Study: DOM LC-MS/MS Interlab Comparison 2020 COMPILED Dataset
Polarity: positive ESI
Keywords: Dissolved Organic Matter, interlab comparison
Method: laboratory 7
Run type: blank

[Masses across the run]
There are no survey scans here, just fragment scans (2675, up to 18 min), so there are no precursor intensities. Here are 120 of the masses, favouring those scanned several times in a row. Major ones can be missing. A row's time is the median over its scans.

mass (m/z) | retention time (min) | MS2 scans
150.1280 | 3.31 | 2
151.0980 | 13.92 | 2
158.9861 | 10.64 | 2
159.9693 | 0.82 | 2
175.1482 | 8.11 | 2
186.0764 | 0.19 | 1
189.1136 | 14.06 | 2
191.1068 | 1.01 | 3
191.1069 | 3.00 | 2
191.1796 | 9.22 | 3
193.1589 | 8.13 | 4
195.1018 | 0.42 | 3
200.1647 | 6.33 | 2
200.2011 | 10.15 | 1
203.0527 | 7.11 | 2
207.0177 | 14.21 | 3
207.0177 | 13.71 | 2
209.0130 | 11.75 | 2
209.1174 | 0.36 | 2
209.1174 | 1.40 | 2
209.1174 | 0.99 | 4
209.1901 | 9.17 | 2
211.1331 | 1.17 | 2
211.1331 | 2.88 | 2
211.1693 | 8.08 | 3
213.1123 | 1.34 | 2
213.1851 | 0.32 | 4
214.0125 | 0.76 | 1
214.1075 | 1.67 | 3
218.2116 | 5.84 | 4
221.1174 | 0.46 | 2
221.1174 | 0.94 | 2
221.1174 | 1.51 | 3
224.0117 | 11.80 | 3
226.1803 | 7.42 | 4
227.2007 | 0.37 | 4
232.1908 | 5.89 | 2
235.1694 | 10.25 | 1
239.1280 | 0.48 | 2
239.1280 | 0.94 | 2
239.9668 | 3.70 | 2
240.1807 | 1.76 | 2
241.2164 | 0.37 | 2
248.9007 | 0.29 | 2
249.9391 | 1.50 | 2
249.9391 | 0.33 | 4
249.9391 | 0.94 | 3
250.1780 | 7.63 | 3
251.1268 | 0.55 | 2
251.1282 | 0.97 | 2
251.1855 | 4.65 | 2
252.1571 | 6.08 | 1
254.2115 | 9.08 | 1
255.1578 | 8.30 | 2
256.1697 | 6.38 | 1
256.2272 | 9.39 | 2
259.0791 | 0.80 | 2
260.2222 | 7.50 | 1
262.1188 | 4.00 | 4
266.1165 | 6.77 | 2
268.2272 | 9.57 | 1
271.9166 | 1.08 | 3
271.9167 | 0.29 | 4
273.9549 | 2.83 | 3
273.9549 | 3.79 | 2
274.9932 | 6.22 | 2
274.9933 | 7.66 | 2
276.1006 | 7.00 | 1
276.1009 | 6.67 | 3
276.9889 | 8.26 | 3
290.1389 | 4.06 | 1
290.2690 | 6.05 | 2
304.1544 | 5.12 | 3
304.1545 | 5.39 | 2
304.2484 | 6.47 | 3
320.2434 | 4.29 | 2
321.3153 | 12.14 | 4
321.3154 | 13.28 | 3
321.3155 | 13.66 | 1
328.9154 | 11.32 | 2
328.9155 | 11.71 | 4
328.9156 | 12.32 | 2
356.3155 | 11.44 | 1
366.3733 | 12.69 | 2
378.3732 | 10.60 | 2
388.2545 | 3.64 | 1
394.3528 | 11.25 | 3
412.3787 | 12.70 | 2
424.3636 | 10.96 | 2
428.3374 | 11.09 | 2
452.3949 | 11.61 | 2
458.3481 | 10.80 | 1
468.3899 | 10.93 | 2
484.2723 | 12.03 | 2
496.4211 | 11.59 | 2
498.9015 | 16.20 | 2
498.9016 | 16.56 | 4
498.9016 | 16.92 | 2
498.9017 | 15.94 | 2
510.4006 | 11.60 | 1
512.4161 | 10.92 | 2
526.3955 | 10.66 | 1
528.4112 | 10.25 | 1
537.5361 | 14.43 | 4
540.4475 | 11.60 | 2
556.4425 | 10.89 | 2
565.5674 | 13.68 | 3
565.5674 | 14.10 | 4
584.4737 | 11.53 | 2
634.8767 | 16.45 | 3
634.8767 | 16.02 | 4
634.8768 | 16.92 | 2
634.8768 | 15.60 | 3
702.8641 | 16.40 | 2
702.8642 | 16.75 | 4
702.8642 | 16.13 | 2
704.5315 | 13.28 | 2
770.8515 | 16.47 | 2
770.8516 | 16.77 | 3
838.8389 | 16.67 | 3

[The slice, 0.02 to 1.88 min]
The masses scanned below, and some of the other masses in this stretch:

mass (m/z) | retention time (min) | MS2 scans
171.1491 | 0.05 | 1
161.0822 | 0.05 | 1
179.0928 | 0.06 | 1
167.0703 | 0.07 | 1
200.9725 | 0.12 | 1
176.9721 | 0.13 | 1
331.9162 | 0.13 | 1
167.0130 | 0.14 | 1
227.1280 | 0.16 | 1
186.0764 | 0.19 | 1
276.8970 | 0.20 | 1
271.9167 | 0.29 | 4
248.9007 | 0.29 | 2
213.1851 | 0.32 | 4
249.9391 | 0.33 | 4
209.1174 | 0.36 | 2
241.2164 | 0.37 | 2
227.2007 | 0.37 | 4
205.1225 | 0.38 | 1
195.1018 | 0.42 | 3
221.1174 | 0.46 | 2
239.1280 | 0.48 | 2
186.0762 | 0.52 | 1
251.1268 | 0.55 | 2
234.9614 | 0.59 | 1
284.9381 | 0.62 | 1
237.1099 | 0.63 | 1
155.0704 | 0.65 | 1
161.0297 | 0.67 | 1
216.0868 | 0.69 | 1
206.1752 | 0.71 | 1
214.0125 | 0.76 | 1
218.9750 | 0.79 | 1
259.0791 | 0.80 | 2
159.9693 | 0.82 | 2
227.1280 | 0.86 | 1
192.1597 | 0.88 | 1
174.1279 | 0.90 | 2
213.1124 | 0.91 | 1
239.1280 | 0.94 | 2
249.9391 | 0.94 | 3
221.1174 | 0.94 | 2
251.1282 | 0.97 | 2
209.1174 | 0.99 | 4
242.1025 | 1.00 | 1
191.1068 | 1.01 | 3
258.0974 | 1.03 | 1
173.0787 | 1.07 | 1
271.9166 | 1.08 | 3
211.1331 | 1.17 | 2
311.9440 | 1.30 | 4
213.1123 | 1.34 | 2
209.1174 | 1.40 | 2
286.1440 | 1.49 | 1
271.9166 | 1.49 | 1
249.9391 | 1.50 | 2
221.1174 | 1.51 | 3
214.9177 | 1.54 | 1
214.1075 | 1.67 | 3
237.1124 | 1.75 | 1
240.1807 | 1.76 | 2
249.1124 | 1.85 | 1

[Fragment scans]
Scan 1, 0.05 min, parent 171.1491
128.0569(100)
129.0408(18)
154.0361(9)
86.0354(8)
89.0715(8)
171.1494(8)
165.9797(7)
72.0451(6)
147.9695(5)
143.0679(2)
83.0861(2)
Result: Best ion formula, uncertain: C9H19N2O+. Much of the strong signal is not assigned to this ion.

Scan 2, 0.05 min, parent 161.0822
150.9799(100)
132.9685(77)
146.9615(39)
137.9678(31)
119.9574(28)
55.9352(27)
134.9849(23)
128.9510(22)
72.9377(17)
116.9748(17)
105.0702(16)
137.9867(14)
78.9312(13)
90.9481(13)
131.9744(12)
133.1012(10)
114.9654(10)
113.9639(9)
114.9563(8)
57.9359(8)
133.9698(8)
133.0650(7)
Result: Likely inorganic or metal-containing ion. Confidence 0.80.

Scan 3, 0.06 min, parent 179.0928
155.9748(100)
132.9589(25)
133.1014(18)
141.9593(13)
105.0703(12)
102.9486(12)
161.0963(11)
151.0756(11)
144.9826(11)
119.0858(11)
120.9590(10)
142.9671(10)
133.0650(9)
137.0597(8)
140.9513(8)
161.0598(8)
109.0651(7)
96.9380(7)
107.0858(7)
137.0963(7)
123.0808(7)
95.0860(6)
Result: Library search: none. No formula scored well. Low-mass fragments fit 137.0963 C9H13O+, 133.1014 C10H13+, 123.0808 C8H11O+, 119.0858 C9H11+, 109.0651 C7H9O+, 107.0858 C8H11+, 105.0703 C8H9+.

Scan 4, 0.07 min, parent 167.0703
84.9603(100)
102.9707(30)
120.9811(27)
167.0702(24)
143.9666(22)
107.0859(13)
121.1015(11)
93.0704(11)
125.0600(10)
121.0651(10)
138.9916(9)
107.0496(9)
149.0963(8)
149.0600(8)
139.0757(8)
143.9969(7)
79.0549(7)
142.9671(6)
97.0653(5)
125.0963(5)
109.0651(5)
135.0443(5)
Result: Ion C9H11O3+, likely [M+H]+ of C9H10O3; structure open. Much of the strong signal is not assigned to this ion.

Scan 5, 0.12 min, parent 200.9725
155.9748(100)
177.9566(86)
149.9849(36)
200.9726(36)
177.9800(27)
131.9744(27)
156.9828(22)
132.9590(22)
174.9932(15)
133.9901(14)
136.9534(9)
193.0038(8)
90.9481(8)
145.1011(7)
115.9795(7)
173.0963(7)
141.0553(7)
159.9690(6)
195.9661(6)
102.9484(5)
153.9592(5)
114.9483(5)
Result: Likely inorganic or metal-containing ion. Confidence 0.80.

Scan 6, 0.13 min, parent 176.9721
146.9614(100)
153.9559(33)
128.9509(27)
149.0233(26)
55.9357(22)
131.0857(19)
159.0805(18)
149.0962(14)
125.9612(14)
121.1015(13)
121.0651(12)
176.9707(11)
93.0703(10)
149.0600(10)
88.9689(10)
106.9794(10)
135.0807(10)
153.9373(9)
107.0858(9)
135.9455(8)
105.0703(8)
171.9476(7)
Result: Likely inorganic or metal-containing ion. Confidence 0.80.

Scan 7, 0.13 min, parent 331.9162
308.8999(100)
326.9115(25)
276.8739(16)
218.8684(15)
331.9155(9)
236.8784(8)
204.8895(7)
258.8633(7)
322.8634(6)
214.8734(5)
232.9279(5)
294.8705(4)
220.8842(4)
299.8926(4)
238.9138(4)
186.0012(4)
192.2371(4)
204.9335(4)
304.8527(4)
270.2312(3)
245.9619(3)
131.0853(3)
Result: Likely inorganic or metal-containing ion. Confidence 0.80.

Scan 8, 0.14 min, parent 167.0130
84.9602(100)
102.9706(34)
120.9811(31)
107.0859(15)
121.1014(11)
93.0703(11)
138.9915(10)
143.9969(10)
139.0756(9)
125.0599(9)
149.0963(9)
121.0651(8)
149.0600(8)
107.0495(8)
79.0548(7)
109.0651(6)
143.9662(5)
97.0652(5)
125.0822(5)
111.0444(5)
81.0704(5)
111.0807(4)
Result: Likely inorganic or metal-containing ion. A better scan would help confirm this. Confidence 0.78.

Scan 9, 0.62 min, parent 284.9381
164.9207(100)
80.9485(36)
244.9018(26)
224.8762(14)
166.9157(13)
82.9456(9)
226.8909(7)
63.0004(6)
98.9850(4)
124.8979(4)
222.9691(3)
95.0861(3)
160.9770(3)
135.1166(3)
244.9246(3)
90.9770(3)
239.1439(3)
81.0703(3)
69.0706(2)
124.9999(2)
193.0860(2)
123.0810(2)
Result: Likely inorganic or metal-containing ion. Confidence 0.80.

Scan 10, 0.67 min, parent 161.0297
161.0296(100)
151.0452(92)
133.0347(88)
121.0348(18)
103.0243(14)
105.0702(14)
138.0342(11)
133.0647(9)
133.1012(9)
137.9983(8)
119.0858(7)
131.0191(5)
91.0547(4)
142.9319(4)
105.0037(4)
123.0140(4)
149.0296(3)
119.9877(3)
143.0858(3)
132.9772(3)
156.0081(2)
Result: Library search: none. No formula scored well. Precursor loses CO to 133.0347.

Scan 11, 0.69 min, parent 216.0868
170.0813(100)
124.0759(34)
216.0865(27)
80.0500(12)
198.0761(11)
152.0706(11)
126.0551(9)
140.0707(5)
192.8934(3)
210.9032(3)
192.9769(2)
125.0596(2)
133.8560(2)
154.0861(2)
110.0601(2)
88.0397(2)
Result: Ion C9H14NO5+, likely [M+H]+ of C9H13NO5; structure open. Confidence 0.96.
Peak assignments: 80.0500 = C5H6N+; 124.0759 = C7H10NO+ loss of C2H4O4; 126.0551 = C6H8NO2+ loss of C3H6O3; 140.0707 = C7H10NO2+ loss of C2H4O3; 152.0706 = C8H10NO2+ loss of CH2O2 + H2O; 170.0813 = C8H12NO3+ loss of CH2O2; 198.0761 = C9H12NO4+ loss of H2O; 216.0865 = C9H14NO5+ (precursor)

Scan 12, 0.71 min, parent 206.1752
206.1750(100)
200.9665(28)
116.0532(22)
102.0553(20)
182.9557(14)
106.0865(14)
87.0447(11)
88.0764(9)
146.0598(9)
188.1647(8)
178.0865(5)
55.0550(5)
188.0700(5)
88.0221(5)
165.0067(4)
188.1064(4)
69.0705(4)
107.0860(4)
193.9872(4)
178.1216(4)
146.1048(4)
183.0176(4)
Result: Best ion formula, uncertain: C10H24NO3+. The call may need more than this one scan.

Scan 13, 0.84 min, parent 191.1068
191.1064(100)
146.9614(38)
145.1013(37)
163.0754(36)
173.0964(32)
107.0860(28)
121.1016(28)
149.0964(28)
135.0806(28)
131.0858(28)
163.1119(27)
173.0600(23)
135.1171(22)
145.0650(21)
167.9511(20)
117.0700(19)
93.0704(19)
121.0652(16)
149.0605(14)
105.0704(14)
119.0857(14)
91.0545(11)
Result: The ion is C12H15O2+. Confidence 0.99.
Peak assignments: 91.0545 = C7H7+; 93.0704 = C7H9+ loss of C5H6O2; 105.0704 = C8H9+ loss of C4H6O2; 107.0860 = C8H11+ loss of C4H4O2; 117.0700 = C9H9+ loss of C3H6O2; 119.0857 = C9H11+ loss of C3H4O2; 121.0652 = C8H9O+ loss of C4H6O; 121.1016 = C9H13+ loss of C3H2O2; 131.0858 = C10H11+ loss of C2H4O2; 135.0806 = C9H11O+ loss of C3H4O; 135.1171 = C10H15+ loss of C2O2; 145.0650 = C10H9O+ loss of C2H6O; 145.1013 = C11H13+ loss of CH2O2; 149.0605 = C9H9O2+ loss of C3H6; 149.0964 = C10H13O+ loss of C2H2O; 163.0754 = C10H11O2+ loss of C2H4; 163.1119 = C11H15O+ loss of CO; 173.0964 = C12H13O+ loss of H2O; 191.1064 = C12H15O2+ (precursor)

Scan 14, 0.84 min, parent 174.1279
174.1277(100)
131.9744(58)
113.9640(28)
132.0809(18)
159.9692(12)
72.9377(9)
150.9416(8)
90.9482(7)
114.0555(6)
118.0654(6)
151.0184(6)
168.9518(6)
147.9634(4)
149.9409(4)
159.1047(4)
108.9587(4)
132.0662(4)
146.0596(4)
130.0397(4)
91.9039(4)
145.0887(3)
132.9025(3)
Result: Best ion formula, uncertain: C12H16N+. A better scan would help confirm this.

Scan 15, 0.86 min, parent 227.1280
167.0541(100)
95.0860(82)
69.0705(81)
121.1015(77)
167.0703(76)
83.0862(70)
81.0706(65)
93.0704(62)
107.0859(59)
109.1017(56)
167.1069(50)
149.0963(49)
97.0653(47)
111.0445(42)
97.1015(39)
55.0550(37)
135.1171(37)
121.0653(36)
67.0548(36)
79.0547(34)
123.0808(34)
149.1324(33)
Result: Ion C12H19O4+, likely [M+H]+ of C12H18O4; structure open. Confidence 0.96.
Peak assignments: 55.0550 = C4H7+; 67.0548 = C5H7+; 69.0705 = C5H9+; 79.0547 = C6H7+; 81.0706 = C6H9+; 83.0862 = C6H11+; 93.0704 = C7H9+; 95.0860 = C7H11+; 97.0653 = C6H9O+; 97.1015 = C7H13+; 107.0859 = C8H11+; 109.1017 = C8H13+; 111.0445 = C6H7O2+; 121.0653 = C8H9O+; 121.1015 = C9H13+; 123.0808 = C8H11O+; 135.1171 = C10H15+ loss of C2H4O4; 149.0963 = C10H13O+ loss of C2H6O3; 149.1324 = C11H17+ loss of CH2O4; 167.0703 = C9H11O3+ loss of C3H8O; 167.1069 = C10H15O2+ loss of C2H4O2

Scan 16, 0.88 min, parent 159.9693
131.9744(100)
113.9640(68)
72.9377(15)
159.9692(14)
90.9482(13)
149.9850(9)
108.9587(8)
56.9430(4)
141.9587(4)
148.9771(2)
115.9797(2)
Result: Likely inorganic or metal-containing ion. Confidence 0.80.

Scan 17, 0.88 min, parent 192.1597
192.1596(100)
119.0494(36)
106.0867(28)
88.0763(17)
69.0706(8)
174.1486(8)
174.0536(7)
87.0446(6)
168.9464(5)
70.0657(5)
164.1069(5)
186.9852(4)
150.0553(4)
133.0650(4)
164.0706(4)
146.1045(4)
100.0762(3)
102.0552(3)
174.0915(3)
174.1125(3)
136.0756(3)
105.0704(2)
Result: Best ion formula, uncertain: C9H22NO3+. Confidence 0.89. Likely class: Organonitrogen compounds. A better scan would help confirm this.
Peak assignments: 69.0706 = C5H9+; 70.0657 = C4H8N+; 87.0446 = C4H7O2+; 88.0763 = C4H10NO+; 100.0762 = C5H10NO+; 102.0552 = C4H8NO2+; 105.0704 = C8H9+; 106.0867 = C4H12NO2+ loss of C5H10O; 174.1486 = C9H20NO2+ loss of H2O; 192.1596 = C9H22NO3+ (precursor)

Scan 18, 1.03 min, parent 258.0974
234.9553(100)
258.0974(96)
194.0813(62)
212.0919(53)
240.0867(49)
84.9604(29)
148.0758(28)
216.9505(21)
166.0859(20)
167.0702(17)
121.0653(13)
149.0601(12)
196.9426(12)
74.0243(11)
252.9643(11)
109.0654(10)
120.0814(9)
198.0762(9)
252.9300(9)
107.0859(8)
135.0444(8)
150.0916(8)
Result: Ion C11H16NO6+, likely [M+H]+ of C11H15NO6; structure open. Confidence 0.81.
Peak assignments: 74.0243 = C2H4NO2+; 107.0859 = C8H11+; 109.0654 = C7H9O+; 120.0814 = C8H10N+; 121.0653 = C8H9O+; 135.0444 = C8H7O2+; 148.0758 = C9H10NO+; 149.0601 = C9H9O2+; 150.0916 = C9H12NO+; 166.0859 = C9H12NO2+ loss of C2H4O4; 167.0702 = C9H11O3+ loss of C2H5NO3; 194.0813 = C10H12NO3+ loss of CH2O2 + H2O; 198.0762 = C9H12NO4+ loss of C2H4O2; 212.0919 = C10H14NO4+ loss of CH2O2; 240.0867 = C11H14NO5+ loss of H2O; 258.0974 = C11H16NO6+ (precursor)

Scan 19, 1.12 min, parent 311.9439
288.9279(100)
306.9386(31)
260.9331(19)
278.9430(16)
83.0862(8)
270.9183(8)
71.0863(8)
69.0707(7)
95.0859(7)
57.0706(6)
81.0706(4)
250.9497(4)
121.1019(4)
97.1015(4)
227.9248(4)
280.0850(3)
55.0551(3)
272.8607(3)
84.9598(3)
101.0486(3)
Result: Likely inorganic or metal-containing ion. Confidence 0.80.

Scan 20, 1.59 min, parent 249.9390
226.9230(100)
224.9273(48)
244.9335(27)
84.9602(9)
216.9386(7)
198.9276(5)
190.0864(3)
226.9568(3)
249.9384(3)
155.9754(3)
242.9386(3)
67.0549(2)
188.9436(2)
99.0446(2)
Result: Likely inorganic or metal-containing ion. Confidence 0.80.

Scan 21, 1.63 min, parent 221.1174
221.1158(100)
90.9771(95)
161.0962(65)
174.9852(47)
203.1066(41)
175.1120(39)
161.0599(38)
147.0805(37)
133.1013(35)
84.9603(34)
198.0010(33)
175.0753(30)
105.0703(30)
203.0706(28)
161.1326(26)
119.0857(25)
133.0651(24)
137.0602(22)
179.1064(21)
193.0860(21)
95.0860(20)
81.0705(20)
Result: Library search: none. No formula scored well. Precursor loses H2O to 203.1066, CH2O2 to 175.1120, C2H6O to 175.0753, C2H4O2 to 161.0962. Low-mass fragments fit 161.1326 C12H17+, 161.0962 C11H13O+, 147.0805 C10H11O+, 137.0602 C8H9O2+, 133.1013 C10H13+, 119.0857 C9H11+, 105.0703 C8H9+, 95.0860 C7H11+, 81.0705 C6H9+.

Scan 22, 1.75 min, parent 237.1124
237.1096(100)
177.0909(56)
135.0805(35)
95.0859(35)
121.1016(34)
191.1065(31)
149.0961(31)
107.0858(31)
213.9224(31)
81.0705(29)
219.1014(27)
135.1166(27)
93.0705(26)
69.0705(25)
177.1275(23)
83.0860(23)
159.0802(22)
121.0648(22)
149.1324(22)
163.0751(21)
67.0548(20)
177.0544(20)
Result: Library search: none. No formula scored well. Precursor loses H2O to 219.1014, CH2O2 to 191.1065, C2H4O2 to 177.0909. Low-mass fragments fit 149.0961 C10H13O+, 135.0805 C9H11O+, 121.1016 C9H13+, 121.0648 C8H9O+, 107.0858 C8H11+, 95.0859 C7H11+, 93.0705 C7H9+, 83.0860 C6H11+, 81.0705 C6H9+, 69.0705 C5H9+, 67.0548 C5H7+.

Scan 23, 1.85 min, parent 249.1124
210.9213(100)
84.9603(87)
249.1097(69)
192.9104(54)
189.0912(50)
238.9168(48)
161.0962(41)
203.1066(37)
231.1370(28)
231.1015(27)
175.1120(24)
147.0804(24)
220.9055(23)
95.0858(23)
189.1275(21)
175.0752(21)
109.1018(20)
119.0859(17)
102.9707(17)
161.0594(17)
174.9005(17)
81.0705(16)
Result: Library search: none. No formula scored well. Precursor loses H2O to 231.1015, CH2O2 to 203.1066, C2H4O2 to 189.0912, C2H2O3 to 175.1120. Low-mass fragments fit 161.0962 C11H13O+, 119.0859 C9H11+, 109.1018 C8H13+, 95.0858 C7H11+, 81.0705 C6H9+.

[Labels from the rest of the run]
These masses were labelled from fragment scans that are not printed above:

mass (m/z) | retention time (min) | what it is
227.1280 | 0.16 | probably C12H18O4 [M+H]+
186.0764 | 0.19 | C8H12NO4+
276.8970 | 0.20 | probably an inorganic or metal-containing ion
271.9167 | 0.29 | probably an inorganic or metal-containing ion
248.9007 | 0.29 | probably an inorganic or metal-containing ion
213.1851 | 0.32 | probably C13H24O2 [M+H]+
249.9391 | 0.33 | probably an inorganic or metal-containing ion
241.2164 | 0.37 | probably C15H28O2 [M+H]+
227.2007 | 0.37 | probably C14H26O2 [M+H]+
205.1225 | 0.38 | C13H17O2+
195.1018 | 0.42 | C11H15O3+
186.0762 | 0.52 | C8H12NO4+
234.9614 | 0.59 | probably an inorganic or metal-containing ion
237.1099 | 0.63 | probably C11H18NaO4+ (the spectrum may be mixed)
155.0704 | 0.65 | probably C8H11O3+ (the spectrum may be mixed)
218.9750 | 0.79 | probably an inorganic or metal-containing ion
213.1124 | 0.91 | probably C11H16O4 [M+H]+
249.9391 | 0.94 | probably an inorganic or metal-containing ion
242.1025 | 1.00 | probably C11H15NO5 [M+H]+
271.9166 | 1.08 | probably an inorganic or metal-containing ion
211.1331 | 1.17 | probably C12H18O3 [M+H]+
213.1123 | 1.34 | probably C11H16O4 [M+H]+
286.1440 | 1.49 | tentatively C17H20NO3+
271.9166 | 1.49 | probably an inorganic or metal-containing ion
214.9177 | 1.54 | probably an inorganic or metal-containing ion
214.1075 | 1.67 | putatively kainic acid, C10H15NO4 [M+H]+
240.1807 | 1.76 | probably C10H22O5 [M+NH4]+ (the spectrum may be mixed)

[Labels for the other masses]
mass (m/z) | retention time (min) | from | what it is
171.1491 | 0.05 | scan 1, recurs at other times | tentatively C9H19N2O+ (the spectrum may be mixed) (perhaps background, or a peak's tail)
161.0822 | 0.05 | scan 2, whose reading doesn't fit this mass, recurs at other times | unassigned (perhaps background, or a peak's tail)
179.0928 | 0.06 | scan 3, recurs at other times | unassigned (perhaps background, or a peak's tail)
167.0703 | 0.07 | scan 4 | probably C9H10O3 [M+H]+ (the spectrum may be mixed)
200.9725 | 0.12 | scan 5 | probably an inorganic or metal-containing ion
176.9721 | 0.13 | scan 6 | probably an inorganic or metal-containing ion
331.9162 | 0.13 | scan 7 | probably an inorganic or metal-containing ion
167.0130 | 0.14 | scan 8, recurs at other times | probably an inorganic or metal-containing ion (perhaps background, or a peak's tail)
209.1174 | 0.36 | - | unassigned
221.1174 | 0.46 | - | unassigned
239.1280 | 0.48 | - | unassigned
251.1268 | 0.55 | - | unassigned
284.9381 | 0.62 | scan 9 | probably an inorganic or metal-containing ion
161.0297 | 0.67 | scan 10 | unassigned
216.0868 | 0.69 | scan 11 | probably C9H13NO5 [M+H]+
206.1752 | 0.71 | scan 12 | tentatively C10H24NO3+
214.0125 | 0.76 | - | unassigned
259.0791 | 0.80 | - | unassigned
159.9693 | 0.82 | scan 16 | probably an inorganic or metal-containing ion
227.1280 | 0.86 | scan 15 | probably C12H18O4 [M+H]+
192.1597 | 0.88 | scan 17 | tentatively C9H22NO3+
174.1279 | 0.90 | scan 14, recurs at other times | tentatively C12H16N+ (perhaps background, or a peak's tail)
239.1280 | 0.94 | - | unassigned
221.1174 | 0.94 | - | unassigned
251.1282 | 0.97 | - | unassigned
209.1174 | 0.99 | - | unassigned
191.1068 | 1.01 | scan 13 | C12H15O2+
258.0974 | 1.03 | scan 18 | probably C11H15NO6 [M+H]+
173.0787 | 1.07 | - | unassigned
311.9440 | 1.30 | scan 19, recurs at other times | probably an inorganic or metal-containing ion (perhaps background, or a peak's tail)
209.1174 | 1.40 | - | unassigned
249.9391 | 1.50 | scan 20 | probably an inorganic or metal-containing ion
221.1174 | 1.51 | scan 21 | unassigned
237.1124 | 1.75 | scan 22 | unassigned
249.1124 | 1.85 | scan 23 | unassigned